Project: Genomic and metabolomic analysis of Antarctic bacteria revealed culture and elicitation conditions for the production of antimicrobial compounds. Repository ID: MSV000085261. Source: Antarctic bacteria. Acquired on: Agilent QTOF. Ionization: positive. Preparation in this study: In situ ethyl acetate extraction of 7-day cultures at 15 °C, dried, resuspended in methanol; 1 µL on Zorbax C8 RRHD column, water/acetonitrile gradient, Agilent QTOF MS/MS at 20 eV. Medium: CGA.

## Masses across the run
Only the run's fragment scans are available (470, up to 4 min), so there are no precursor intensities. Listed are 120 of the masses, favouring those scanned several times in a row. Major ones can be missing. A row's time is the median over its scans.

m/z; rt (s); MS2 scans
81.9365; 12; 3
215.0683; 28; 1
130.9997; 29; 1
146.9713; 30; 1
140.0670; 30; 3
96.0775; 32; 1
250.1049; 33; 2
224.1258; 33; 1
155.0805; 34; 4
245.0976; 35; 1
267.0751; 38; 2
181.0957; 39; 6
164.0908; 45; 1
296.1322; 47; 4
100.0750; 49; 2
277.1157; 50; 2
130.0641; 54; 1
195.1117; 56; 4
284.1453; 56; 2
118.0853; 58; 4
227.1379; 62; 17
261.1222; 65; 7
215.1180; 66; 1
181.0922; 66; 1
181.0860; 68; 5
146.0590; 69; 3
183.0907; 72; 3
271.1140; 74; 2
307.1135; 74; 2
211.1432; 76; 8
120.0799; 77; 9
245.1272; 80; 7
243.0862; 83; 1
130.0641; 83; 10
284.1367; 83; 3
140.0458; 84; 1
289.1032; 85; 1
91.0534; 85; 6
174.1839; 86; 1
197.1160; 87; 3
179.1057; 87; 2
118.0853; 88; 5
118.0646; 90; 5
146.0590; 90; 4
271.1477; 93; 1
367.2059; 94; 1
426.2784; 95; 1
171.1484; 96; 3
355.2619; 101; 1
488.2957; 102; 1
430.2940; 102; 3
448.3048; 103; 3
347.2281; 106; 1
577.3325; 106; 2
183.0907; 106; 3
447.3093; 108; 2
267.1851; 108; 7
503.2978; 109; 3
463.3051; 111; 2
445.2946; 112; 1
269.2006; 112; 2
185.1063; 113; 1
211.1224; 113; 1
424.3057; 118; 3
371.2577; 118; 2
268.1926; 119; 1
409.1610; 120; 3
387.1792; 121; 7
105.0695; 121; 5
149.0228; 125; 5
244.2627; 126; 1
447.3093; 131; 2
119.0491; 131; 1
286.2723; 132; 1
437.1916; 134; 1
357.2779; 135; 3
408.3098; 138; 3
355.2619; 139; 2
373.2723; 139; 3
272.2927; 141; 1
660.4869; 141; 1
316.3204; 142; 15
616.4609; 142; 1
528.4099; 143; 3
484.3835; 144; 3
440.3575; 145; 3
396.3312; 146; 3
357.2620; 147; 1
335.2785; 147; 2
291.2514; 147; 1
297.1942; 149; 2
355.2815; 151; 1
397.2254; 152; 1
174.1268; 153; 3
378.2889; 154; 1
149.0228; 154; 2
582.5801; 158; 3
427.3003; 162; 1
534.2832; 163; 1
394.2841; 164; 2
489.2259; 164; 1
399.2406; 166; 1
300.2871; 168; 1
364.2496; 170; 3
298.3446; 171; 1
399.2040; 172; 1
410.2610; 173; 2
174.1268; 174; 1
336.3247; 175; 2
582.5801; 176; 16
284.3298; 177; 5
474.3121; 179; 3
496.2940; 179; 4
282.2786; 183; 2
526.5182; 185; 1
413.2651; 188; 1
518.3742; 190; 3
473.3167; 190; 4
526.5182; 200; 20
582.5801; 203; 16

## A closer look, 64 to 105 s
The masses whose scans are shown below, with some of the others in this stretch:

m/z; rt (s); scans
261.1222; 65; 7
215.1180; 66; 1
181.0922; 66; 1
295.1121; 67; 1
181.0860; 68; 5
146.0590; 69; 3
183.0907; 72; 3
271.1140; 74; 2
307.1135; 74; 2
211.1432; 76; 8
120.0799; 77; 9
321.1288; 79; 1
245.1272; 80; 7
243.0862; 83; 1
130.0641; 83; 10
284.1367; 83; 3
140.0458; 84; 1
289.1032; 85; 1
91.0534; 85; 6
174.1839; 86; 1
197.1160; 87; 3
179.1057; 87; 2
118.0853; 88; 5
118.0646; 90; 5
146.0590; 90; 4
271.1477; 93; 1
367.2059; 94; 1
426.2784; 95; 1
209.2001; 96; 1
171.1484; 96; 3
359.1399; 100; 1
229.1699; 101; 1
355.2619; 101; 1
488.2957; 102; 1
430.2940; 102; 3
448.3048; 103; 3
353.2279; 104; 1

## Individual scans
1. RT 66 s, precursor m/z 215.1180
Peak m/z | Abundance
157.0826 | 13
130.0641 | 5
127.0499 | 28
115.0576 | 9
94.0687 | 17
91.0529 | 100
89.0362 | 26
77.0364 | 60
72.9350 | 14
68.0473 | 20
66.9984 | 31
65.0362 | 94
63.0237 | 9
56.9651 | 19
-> Ion formula probably C13H15N2O+. This scan alone may not settle the call. Much of the strong signal is not assigned to this ion.

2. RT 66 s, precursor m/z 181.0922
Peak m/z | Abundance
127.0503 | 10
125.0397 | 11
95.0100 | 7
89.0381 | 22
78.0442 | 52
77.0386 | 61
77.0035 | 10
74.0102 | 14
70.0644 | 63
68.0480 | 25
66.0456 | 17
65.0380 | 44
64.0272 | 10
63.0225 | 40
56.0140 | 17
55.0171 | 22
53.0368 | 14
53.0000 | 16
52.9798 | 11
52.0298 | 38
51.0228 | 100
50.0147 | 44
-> By mass alone: 70.0644 C4H8N+, 55.0171 C3H3O+. Possible markers: 70.0644 (proline immonium). Formula: undetermined. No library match.

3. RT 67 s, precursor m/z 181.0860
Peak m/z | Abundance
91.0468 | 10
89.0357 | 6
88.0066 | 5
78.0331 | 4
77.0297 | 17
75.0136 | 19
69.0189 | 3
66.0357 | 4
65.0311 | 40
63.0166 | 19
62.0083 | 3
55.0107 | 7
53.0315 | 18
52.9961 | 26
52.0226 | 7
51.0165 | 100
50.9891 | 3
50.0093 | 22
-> Ion formula probably C10H13O3+. Much of the strong signal is not assigned to this ion.

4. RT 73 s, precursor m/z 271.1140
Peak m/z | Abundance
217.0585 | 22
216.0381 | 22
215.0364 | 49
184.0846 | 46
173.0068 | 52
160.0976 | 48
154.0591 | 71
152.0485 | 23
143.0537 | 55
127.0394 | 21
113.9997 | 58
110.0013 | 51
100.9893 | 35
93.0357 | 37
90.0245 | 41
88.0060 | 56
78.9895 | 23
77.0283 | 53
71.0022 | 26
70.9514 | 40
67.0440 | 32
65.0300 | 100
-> Formula: undetermined. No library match.

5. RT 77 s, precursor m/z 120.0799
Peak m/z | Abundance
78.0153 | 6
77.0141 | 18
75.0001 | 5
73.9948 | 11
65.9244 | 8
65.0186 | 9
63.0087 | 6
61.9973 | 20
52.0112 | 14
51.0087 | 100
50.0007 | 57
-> Composition C8H10N+; not identified further. This scan alone may not settle the call. Much of the strong signal is not assigned to this ion.

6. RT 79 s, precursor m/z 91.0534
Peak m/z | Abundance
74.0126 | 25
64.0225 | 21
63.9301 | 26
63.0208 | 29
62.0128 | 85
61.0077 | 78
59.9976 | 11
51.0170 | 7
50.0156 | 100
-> Composition C7H7+; not identified further. This scan alone may not settle the call. Much of the strong signal is not assigned to this ion.

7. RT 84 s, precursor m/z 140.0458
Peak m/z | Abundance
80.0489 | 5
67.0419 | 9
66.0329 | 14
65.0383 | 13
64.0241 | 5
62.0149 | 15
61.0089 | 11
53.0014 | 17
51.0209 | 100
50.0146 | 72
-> Ion C8H7NNa+, likely [M+Na]+ of C8H7N; structure open. This ion alone may not settle the call. Confidence 0.79.
Peak assignments: m/z 80.0489 C5H6N+; m/z 66.0329 C4H4N+; m/z 65.0383 C5H5+

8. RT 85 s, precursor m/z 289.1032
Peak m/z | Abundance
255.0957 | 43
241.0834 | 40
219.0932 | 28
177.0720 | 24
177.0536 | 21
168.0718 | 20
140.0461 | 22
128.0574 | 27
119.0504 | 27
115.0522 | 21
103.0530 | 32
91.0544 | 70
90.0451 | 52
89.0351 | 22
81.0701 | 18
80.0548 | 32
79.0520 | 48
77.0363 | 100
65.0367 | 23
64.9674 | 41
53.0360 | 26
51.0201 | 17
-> Ion formula probably C14H18NaO5+. Confidence 0.59.
Peak assignments: m/z 241.0834 C13H14NaO3+; m/z 177.0536 C10H9O3+; m/z 119.0504 C8H7O+; m/z 91.0544 C7H7+; m/z 81.0701 C6H9+

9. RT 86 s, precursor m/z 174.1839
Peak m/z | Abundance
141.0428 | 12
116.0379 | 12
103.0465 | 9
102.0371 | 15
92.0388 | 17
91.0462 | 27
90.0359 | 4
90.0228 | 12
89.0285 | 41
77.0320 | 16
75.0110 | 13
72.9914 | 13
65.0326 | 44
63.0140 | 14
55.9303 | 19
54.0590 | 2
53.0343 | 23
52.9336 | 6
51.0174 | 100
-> Ion formula probably C10H24NO+. This scan alone may not settle the call. Much of the strong signal is not assigned to this ion.

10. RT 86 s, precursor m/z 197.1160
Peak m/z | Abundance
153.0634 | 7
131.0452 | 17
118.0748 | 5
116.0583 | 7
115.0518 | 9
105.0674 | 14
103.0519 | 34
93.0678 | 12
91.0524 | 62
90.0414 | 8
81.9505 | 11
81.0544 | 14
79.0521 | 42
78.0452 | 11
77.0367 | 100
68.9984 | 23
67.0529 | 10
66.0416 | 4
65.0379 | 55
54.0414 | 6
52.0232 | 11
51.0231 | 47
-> Ion C11H17O3+, likely [M+H]+ of C11H16O3; structure open. This scan alone may not settle the call. Confidence 0.74.
Peak assignments: m/z 91.0524 C7H7+; m/z 77.0367 C6H5+; m/z 68.9984 C3HO2+; m/z 67.0529 C5H7+; m/z 65.0379 C5H5+; m/z 51.0231 C4H3+

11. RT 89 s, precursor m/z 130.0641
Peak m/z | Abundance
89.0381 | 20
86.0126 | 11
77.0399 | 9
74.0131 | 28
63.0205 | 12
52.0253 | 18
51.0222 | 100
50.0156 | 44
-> [M+H]+ of C9H7N. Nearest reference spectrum Quinoline, c12ccccc1cccn2; the fit is partial, so an isomer is as likely.
Peak assignments: m/z 77.0399 C6H5+; m/z 51.0222 C4H3+

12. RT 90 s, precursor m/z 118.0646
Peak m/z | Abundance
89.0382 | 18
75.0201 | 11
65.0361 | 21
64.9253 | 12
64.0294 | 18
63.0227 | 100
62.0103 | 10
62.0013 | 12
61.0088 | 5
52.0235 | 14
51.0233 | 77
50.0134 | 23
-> Composition C8H8N+; not identified further. Confidence 1.00. Likely class: Indoles and derivatives.
Peak assignments: m/z 89.0382 C7H5+; m/z 63.0227 C5H3+; m/z 62.0013 C4N+; m/z 51.0233 C4H3+

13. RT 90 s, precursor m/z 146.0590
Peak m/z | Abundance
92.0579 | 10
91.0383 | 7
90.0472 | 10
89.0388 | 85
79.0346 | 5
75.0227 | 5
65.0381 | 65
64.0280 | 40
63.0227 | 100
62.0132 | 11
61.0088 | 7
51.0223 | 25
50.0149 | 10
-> Composition C9H8NO+; not identified further. Confidence 1.00.
Peak assignments: m/z 89.0388 C7H5+; m/z 65.0381 C5H5+; m/z 63.0227 C5H3+; m/z 51.0223 C4H3+

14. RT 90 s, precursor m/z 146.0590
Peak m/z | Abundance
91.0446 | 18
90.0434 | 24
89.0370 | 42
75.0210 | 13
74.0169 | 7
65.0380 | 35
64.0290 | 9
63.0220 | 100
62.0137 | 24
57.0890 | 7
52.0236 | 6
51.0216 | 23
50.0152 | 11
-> Composition C9H8NO+; not identified further. Confidence 1.00.
Peak assignments: m/z 89.0370 C7H5+; m/z 65.0380 C5H5+; m/z 63.0220 C5H3+; m/z 51.0216 C4H3+

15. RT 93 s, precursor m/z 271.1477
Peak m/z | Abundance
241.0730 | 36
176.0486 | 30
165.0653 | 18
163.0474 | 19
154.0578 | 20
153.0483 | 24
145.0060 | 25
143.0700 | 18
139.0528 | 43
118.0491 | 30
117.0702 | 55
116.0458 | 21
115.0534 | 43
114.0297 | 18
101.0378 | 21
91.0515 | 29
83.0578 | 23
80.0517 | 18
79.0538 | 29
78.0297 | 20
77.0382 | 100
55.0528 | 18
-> By mass alone: 117.0702 C9H9+, 55.0528 C4H7+. Formula: undetermined. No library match.

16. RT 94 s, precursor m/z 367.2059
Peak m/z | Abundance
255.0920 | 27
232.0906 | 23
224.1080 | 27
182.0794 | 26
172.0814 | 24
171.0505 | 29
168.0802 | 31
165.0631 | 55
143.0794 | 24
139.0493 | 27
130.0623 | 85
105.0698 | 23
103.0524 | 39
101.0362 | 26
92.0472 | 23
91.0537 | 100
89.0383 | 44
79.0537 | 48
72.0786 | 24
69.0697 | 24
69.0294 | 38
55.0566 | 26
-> By mass alone: 105.0698 C8H9+, 69.0697 C5H9+. Formula: undetermined. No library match.

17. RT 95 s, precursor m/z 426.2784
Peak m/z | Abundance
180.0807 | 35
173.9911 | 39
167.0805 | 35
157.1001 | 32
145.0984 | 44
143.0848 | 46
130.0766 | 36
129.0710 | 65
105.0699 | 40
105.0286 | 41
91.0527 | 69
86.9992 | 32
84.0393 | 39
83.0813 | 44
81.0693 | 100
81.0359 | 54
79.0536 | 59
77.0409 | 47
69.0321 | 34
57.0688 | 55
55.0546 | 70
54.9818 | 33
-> By mass alone: 105.0699 C8H9+, 57.0688 C4H9+, 55.0546 C4H7+. Formula: undetermined. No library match.

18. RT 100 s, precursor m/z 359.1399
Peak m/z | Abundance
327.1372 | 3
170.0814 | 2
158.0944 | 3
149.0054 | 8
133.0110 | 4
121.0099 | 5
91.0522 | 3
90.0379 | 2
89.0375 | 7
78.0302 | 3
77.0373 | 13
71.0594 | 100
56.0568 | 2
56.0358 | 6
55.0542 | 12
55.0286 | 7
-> Ion formula probably C19H23N2O3S+. Confidence 0.51.
Peak assignments: m/z 149.0054 C8H5OS+; m/z 133.0110 C8H5S+; m/z 121.0099 C7H5S+; m/z 89.0375 C7H5+; m/z 77.0373 C6H5+; m/z 71.0594 C3H7N2+; m/z 55.0542 C4H7+; m/z 55.0286 C2H3N2+

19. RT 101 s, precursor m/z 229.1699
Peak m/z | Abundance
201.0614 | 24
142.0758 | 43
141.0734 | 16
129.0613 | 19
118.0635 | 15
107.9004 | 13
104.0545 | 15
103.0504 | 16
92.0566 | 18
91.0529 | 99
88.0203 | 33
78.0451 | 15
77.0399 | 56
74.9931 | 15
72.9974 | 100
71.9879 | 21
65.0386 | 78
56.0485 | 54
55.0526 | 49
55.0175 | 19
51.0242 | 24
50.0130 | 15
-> By mass alone: 65.0386 C5H5+, 56.0485 C3H6N+, 55.0526 C4H7+, 51.0242 C4H3+. Formula: undetermined. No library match.

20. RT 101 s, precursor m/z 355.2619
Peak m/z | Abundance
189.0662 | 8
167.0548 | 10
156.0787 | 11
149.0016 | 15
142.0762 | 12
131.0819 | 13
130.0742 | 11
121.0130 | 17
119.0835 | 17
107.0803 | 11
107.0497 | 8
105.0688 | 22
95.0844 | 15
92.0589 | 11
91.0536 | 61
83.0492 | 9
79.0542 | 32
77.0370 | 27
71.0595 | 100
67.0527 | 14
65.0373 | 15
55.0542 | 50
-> By mass alone: 79.0542 C6H7+, 71.0595 C3H7N2+, 55.0542 C4H7+. Formula: undetermined. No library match.

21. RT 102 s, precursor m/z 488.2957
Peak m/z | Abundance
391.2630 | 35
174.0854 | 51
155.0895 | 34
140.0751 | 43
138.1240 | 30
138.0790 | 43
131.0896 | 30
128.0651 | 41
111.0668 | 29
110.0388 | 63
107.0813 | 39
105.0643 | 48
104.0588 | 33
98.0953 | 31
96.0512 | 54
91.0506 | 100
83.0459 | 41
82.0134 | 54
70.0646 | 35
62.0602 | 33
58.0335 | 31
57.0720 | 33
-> By mass alone: 105.0643 C3H9N2O2+, 98.0953 C6H12N+, 70.0646 C4H8N+, 62.0602 C2H8NO+. Possible markers: 70.0646 (proline immonium). Formula: undetermined. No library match.

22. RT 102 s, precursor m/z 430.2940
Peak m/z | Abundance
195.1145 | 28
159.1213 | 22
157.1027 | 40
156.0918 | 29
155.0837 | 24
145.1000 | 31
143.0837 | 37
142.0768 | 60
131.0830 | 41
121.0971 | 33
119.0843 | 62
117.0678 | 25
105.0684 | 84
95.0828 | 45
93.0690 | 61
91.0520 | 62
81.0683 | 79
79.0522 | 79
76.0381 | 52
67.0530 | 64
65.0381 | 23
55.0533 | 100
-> Ion formula probably C26H40NO4+. Confidence 0.79.
Peak assignments: m/z 195.1145 C15H15+; m/z 155.0837 C12H11+; m/z 145.1000 C11H13+; m/z 143.0837 C11H11+; m/z 119.0843 C9H11+; m/z 105.0684 C8H9+; m/z 93.0690 C7H9+; m/z 81.0683 C6H9+; m/z 76.0381 C2H6NO2+; m/z 67.0530 C5H7+; m/z 65.0381 C5H5+; m/z 55.0533 C4H7+

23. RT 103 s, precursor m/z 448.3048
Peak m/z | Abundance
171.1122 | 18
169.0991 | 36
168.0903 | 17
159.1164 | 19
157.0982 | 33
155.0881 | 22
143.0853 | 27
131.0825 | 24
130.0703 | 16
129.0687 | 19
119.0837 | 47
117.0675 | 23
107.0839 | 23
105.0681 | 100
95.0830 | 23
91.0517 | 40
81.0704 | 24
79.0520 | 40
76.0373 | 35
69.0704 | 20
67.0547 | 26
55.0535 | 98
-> Composition C26H42NO5+; not identified further. Confidence 1.00.
Peak assignments: m/z 169.0991 C13H13+; m/z 159.1164 C12H15+; m/z 143.0853 C11H11+; m/z 129.0687 C10H9+; m/z 119.0837 C9H11+; m/z 107.0839 C8H11+; m/z 105.0681 C8H9+; m/z 81.0704 C6H9+; m/z 69.0704 C5H9+; m/z 67.0547 C5H7+; m/z 55.0535 C4H7+

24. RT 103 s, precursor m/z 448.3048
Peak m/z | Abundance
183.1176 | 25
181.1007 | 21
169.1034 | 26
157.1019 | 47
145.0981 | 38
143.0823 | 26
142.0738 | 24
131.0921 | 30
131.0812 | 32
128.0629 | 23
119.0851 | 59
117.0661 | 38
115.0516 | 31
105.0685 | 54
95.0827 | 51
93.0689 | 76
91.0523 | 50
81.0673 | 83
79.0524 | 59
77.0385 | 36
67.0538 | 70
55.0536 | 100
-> Ion C26H42NO5+, likely [M+H]+ of C26H41NO5; structure open. Confidence 0.80.
Peak assignments: m/z 183.1176 C14H15+; m/z 181.1007 C14H13+; m/z 157.1019 C12H13+; m/z 119.0851 C9H11+; m/z 105.0685 C8H9+; m/z 93.0689 C7H9+; m/z 91.0523 C7H7+; m/z 79.0524 C6H7+; m/z 77.0385 C6H5+; m/z 67.0538 C5H7+; m/z 55.0536 C4H7+

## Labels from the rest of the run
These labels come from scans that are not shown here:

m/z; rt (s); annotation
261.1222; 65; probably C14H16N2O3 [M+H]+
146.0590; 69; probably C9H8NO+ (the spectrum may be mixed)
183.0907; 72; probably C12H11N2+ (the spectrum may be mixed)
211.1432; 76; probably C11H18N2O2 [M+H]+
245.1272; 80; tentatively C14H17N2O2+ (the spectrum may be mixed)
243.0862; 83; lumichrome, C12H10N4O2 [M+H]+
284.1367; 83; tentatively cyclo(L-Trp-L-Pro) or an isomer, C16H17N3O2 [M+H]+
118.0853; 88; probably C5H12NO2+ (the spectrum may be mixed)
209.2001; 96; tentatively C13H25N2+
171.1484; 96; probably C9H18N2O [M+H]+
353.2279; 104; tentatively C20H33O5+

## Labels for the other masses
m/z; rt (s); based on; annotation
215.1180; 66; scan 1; tentatively C13H15N2O+ (the spectrum may be mixed)
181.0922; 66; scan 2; unknown
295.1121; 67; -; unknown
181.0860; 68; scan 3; tentatively C10H13O3+ (the spectrum may be mixed)
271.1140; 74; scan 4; unknown
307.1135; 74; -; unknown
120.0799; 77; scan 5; probably C8H10N+ (the spectrum may be mixed)
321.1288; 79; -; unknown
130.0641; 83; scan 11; tentatively Quinoline or an isomer, C9H7N [M+H]+
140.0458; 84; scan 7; probably C8H7N [M+Na]+
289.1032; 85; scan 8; tentatively C14H18NaO5+
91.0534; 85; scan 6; probably C7H7+ (the spectrum may be mixed)
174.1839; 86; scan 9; tentatively C10H24NO+ (the spectrum may be mixed)
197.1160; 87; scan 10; probably C11H16O3 [M+H]+
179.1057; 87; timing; probably [M+H-H2O]+ of the molecule that gives 197.1160 (C11H16O3)
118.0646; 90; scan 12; C8H8N+
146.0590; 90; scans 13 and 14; C9H8NO+
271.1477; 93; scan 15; unknown
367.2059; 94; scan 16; unknown
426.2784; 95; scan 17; unknown
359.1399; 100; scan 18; tentatively C19H23N2O3S+
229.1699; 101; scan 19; unknown
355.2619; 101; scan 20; unknown
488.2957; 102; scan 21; unknown
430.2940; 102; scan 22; tentatively C26H40NO4+
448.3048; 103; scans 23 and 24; probably C26H41NO5 [M+H]+

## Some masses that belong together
- At 87 s, 2 masses probably come from one molecule, C11H16O3: 197.1160 [M+H]+ and 179.1057 [M+H-H2O]+.